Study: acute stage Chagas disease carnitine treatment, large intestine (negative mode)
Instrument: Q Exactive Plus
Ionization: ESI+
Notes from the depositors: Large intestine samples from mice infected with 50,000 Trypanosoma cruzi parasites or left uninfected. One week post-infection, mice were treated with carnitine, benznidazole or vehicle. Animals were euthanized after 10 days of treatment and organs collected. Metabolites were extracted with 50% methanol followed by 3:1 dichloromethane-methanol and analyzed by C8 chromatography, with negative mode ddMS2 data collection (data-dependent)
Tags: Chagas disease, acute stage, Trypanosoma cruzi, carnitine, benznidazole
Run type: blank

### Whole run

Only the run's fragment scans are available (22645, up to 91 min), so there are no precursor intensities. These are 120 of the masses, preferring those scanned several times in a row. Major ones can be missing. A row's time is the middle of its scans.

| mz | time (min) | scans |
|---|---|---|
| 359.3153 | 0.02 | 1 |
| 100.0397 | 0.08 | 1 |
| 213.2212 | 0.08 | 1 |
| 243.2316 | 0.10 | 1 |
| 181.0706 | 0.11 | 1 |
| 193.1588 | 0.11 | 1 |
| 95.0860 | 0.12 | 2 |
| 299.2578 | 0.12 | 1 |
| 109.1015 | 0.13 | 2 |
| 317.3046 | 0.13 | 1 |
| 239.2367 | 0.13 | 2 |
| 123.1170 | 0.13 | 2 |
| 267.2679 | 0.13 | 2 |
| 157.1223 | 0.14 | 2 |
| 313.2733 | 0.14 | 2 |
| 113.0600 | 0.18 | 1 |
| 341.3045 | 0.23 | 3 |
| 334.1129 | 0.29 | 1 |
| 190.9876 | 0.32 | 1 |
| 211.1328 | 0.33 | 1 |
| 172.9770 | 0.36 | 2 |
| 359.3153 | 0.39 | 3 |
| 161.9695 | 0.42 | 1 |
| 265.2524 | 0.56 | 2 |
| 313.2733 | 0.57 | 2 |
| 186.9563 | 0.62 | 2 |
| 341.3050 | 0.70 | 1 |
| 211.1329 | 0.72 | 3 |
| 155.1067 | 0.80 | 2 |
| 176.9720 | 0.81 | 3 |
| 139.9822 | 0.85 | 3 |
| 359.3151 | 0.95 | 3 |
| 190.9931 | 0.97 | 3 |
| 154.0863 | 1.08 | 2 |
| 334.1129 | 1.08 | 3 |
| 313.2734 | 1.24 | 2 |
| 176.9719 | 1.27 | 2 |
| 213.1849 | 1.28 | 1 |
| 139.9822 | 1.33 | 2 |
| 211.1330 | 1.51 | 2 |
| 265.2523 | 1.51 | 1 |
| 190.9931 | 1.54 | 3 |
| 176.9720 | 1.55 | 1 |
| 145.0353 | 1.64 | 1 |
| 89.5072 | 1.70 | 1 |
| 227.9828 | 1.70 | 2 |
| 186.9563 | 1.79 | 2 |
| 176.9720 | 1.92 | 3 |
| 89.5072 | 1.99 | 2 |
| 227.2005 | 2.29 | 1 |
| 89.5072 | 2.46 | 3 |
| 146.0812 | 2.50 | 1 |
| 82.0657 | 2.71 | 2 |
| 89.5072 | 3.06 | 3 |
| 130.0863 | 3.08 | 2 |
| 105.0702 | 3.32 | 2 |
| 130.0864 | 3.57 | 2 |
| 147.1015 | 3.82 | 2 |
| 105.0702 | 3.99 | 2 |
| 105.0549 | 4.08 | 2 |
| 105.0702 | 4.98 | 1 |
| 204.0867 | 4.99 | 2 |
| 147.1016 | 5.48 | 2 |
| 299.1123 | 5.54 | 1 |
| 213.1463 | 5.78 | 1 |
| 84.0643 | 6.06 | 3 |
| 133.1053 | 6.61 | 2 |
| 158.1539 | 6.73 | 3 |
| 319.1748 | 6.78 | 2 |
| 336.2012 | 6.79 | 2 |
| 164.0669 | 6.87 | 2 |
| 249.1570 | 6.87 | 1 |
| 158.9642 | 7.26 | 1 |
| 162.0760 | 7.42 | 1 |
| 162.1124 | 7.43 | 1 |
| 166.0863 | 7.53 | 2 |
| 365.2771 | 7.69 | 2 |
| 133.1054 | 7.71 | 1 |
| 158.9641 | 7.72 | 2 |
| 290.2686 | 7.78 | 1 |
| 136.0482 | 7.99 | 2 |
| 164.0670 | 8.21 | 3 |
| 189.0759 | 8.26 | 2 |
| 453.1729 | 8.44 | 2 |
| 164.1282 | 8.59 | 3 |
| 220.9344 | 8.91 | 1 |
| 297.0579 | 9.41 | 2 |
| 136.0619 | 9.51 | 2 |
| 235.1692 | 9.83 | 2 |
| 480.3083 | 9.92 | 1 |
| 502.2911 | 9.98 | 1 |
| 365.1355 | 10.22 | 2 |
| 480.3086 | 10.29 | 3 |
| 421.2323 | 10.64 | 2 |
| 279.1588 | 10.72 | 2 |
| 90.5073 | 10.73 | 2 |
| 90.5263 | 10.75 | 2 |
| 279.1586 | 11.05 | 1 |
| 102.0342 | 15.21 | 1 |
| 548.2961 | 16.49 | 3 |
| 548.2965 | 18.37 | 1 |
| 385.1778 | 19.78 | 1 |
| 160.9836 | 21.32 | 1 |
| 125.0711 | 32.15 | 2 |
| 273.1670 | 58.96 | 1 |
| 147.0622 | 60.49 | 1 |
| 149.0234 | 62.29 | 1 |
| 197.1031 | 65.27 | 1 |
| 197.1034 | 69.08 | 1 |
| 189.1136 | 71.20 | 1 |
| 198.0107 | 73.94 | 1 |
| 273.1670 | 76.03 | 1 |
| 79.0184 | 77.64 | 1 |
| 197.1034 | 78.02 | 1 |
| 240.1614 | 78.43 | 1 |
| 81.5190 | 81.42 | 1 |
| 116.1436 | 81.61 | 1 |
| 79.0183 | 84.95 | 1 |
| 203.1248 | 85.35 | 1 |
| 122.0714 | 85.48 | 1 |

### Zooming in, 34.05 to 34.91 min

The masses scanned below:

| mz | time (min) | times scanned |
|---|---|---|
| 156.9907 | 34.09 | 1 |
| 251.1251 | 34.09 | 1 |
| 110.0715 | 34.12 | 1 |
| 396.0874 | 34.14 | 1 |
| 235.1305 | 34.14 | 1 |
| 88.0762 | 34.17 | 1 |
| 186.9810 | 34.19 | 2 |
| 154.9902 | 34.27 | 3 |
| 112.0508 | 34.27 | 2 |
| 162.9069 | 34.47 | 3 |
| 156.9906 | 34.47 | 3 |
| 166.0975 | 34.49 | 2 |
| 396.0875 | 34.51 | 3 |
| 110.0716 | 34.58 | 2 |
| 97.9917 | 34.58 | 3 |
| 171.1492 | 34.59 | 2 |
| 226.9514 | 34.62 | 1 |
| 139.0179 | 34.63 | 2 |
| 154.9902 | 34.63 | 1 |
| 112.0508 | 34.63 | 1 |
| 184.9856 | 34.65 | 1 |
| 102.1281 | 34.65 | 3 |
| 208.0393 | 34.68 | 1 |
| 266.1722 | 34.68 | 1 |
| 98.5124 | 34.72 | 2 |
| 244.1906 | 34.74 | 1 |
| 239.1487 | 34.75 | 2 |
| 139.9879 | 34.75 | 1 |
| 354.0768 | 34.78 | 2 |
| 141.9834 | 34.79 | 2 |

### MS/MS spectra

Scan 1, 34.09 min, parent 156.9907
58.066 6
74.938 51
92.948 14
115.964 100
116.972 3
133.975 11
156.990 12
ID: Likely inorganic or metal-containing ion.

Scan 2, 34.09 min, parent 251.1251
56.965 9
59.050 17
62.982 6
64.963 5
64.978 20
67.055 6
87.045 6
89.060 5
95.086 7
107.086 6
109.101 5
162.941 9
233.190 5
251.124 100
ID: Fragments with one fitting formula: 109.101 C8H13+, 107.086 C8H11+, 95.086 C7H11+, 89.060 C4H9O2+. No formula scored well. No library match.

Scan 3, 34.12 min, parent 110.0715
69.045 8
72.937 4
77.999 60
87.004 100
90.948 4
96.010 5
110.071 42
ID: Likely formula C5H7N3 ([M+H]+, ion C5H8N3+). Much of the strong signal is not assigned to this ion.

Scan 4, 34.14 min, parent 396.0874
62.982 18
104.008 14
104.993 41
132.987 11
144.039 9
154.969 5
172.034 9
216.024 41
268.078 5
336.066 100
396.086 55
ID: Neutral losses: C2H4O2 to 336.066, C6H12O6 to 216.024. No formula scored well. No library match.

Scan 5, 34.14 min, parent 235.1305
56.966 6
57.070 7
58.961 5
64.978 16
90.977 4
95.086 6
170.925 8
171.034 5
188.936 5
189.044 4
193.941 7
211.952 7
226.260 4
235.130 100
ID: Fragments with one fitting formula: 95.086 C7H11+. No formula scored well. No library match.

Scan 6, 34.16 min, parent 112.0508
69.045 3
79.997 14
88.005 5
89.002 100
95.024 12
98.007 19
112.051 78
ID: Best ion formula, uncertain: C4H6N3O+. Much of the strong signal is not assigned to this ion.

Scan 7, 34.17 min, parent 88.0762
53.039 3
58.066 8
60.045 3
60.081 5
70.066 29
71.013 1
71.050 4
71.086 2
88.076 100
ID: Likely formula C4H9NO ([M+H]+, ion C4H10NO+).
Peak formulas, by exact mass:
  53.039 C4H5+ (loss of H2O + NH3)
  58.066 C3H8N+ (loss of CH2O)
  60.045 C2H6NO+ (loss of C2H4)
  60.081 C3H10N+ (loss of CO)
  70.066 C4H8N+ (loss of H2O)
  71.050 C4H7O+ (loss of NH3)
  88.076 C4H10NO+ (precursor)
Possible structures for C4H9NO [M+H]+ (probability):
  2-methylazetidin-2-ol, CC1(O)CCN1: 0.07
  3-aminobut-3-en-2-ol, C=C(N)C(C)O: 0.05
  1-imino-2-methylpropan-2-ol, CC(C)(O)C=N: 0.03
  other: 0.85

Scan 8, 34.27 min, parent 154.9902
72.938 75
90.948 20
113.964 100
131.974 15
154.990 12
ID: Likely inorganic or metal-containing ion.

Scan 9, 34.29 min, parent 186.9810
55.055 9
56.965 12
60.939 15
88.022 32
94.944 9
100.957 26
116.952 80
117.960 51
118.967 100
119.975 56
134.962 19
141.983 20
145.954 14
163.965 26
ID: Likely inorganic or metal-containing ion.

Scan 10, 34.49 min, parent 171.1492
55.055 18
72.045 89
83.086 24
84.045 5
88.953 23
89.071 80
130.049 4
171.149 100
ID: Likely formula C9H18N2O ([M+H]+, ion C9H19N2O+).
Peak formulas, by exact mass:
  55.055 C4H7+
  72.045 C3H6NO+ (loss of C6H13N)
  83.086 C6H11+ (loss of C3H8N2O)
  84.045 C4H6NO+ (loss of C5H13N)
  89.071 C3H9N2O+ (loss of C6H10)
  171.149 C9H19N2O+ (precursor)
Possible structures for C9H18N2O [M+H]+ (probability):
  3-Cyclohexyl-1,1-dimethylurea, CN(C)C(=O)NC1CCCCC1: 0.36
  other: 0.64

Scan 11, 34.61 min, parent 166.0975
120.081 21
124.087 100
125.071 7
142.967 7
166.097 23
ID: Likely formula C8H11N3O ([M+H]+, ion C8H12N3O+).
Peak formulas, by exact mass:
  124.087 C6H10N3+ (loss of C2H2O)
  125.071 C6H9N2O+ (loss of C2H3N)
  166.097 C8H12N3O+ (precursor)

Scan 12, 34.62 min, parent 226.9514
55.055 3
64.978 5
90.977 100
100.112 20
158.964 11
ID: Likely salt cluster ion.

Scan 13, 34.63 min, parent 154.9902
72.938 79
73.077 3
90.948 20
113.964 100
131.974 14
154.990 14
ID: Likely inorganic or metal-containing ion.

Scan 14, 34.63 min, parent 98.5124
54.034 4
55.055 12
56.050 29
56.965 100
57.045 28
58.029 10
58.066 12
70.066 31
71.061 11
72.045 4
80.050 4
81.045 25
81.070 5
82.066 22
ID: No formula scored well. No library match.

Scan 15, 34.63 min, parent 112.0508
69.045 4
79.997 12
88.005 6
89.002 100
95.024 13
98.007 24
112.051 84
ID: Best ion formula, uncertain: C4H6N3O+. Much of the strong signal is not assigned to this ion.

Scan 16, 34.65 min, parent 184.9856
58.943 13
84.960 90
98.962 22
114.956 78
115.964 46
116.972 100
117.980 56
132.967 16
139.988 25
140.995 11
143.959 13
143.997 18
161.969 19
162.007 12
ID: Likely inorganic or metal-containing ion.

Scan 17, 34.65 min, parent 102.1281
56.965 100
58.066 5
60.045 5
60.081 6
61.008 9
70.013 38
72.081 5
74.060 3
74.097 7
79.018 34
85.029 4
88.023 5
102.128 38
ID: Fragments with one fitting formula: 74.097 C4H12N+, 72.081 C4H10N+, 60.081 C3H10N+. No formula scored well. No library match.

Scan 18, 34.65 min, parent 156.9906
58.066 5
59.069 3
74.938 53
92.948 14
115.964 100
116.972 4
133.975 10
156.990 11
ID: Likely inorganic or metal-containing ion.

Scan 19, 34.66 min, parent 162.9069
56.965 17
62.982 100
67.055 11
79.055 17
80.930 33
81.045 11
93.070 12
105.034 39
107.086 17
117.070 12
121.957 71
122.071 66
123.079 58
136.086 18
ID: No formula scored well. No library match.

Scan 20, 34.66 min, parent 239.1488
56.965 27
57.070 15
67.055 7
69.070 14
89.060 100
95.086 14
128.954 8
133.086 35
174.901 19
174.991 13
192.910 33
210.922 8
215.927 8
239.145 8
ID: [M+H]+ of C10H22O6; a weak lead is pentaethylene glycol, OCCOCCOCCOCCOCCO or something close to it.
Peak formulas, by exact mass:
  57.070 C4H9+
  67.055 C5H7+
  69.070 C5H9+
  89.060 C4H9O2+
  95.086 C7H11+
  133.086 C6H13O3+
Possible structures for C10H22O6 [M+H]+ (probability):
  pentaethylene glycol, OCCOCCOCCOCCOCCO: 0.31
  other: 0.69

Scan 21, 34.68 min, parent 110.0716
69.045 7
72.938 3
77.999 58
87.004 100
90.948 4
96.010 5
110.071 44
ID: Best ion formula, uncertain: C5H8N3+. The call may need more than this one scan. Much of the strong signal is not assigned to this ion.

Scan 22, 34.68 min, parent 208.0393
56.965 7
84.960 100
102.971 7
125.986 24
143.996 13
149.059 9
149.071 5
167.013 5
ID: Likely inorganic or metal-containing ion.

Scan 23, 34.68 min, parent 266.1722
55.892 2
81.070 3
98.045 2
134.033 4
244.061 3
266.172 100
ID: Ion formula C13H25NNaO3+; adduct and structure open. This ion alone may not settle the call.

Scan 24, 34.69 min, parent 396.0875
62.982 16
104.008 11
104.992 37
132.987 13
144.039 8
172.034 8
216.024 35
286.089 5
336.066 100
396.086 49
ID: Neutral losses: C2H4O2 to 336.066, C6H12O6 to 216.024. No formula scored well. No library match.

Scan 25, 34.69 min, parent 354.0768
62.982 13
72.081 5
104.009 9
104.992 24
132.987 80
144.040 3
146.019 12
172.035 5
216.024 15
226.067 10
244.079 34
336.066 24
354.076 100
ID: Neutral losses: H2O to 336.066. Fragments with one fitting formula: 72.081 C4H10N+. No formula scored well. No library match.

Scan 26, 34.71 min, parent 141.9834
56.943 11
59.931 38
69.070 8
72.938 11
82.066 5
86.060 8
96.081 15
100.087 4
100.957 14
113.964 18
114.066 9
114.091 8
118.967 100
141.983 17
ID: No formula scored well. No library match.

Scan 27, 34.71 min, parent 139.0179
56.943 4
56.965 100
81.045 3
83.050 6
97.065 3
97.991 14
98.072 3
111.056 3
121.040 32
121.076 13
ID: Likely calcium adduct ion: CaC4H7N2O+. This scan alone may not settle the call.

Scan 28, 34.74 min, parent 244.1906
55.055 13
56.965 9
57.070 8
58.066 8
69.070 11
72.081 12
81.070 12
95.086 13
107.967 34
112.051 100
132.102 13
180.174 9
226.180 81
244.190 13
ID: Ion formula C13H26NO3+; adduct and structure open.
Peak formulas, by exact mass:
  55.055 C4H7+
  57.070 C4H9+
  58.066 C3H8N+
  69.070 C5H9+
  72.081 C4H10N+
  81.070 C6H9+
  95.086 C7H11+
  132.102 C6H14NO2+
  180.174 C12H22N+ (loss of CH2O2 + H2O)
  226.180 C13H24NO2+ (loss of H2O)
  244.190 C13H26NO3+ (precursor)

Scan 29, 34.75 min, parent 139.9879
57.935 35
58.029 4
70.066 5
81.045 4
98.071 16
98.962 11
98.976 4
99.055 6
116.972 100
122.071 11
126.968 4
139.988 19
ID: No formula scored well. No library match.

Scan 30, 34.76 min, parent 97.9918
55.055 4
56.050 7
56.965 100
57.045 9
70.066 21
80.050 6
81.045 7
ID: No formula scored well. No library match.

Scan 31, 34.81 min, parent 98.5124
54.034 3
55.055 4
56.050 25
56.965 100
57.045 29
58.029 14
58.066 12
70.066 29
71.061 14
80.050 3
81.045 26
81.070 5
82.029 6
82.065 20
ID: No formula scored well. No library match.

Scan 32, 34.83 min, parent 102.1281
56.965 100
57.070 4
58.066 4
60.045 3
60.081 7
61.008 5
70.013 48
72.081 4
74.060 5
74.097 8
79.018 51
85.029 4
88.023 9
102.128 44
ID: No formula scored well. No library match.

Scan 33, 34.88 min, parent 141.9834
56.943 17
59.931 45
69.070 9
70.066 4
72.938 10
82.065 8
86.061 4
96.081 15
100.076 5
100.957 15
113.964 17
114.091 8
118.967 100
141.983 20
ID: No formula scored well. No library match.

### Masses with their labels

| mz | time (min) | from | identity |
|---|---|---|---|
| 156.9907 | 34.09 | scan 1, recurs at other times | probably an inorganic or metal-containing ion (perhaps background, or a peak's tail) |
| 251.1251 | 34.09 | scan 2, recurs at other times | unknown (perhaps background, or a peak's tail) |
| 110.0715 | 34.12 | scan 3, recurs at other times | probably C5H7N3 [M+H]+ (the spectrum may be mixed) (perhaps background, or a peak's tail) |
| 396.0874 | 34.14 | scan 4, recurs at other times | unknown (perhaps background, or a peak's tail) |
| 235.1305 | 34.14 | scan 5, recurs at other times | unknown (perhaps background, or a peak's tail) |
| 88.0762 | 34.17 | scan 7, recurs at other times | probably C4H9NO [M+H]+ (perhaps background, or a peak's tail) |
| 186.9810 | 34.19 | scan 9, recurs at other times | probably an inorganic or metal-containing ion (perhaps background, or a peak's tail) |
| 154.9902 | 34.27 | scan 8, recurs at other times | probably an inorganic or metal-containing ion (perhaps background, or a peak's tail) |
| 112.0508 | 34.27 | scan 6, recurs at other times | tentatively C4H6N3O+ (the spectrum may be mixed) (perhaps background, or a peak's tail) |
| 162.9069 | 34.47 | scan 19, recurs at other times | unknown (perhaps background, or a peak's tail) |
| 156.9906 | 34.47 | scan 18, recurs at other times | probably an inorganic or metal-containing ion (perhaps background, or a peak's tail) |
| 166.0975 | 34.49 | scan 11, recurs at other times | probably C8H11N3O [M+H]+ (perhaps background, or a peak's tail) |
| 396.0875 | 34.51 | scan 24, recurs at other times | unknown (perhaps background, or a peak's tail) |
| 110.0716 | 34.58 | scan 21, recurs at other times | tentatively C5H8N3+ (the spectrum may be mixed) (perhaps background, or a peak's tail) |
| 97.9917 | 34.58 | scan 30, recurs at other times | unknown (perhaps background, or a peak's tail) |
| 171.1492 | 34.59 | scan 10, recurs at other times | probably C9H18N2O [M+H]+ (perhaps background, or a peak's tail) |
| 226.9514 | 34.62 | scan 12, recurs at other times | probably a salt cluster ion (perhaps background, or a peak's tail) |
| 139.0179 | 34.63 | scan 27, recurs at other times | probably a calcium adduct ion (perhaps background, or a peak's tail) |
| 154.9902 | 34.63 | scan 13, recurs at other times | probably an inorganic or metal-containing ion (perhaps background, or a peak's tail) |
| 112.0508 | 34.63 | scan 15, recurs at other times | tentatively C4H6N3O+ (the spectrum may be mixed) (perhaps background, or a peak's tail) |
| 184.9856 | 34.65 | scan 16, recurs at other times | probably an inorganic or metal-containing ion (perhaps background, or a peak's tail) |
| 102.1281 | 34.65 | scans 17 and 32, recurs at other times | unknown (perhaps background, or a peak's tail) |
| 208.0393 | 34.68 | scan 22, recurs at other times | probably an inorganic or metal-containing ion (perhaps background, or a peak's tail) |
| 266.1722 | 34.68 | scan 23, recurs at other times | probably C13H25NNaO3+ (perhaps background, or a peak's tail) |
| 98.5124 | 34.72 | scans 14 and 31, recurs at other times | unknown (perhaps background, or a peak's tail) |
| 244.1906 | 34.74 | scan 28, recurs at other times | C13H26NO3+ (perhaps background, or a peak's tail) |
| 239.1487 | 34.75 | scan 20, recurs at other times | tentatively pentaethylene glycol or an isomer, C10H22O6 [M+H]+, usually a lab contaminant (perhaps background, or a peak's tail) |
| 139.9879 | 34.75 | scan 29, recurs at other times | unknown (perhaps background, or a peak's tail) |
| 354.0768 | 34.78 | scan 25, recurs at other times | unknown (perhaps background, or a peak's tail) |
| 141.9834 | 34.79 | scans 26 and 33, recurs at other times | unknown (perhaps background, or a peak's tail) |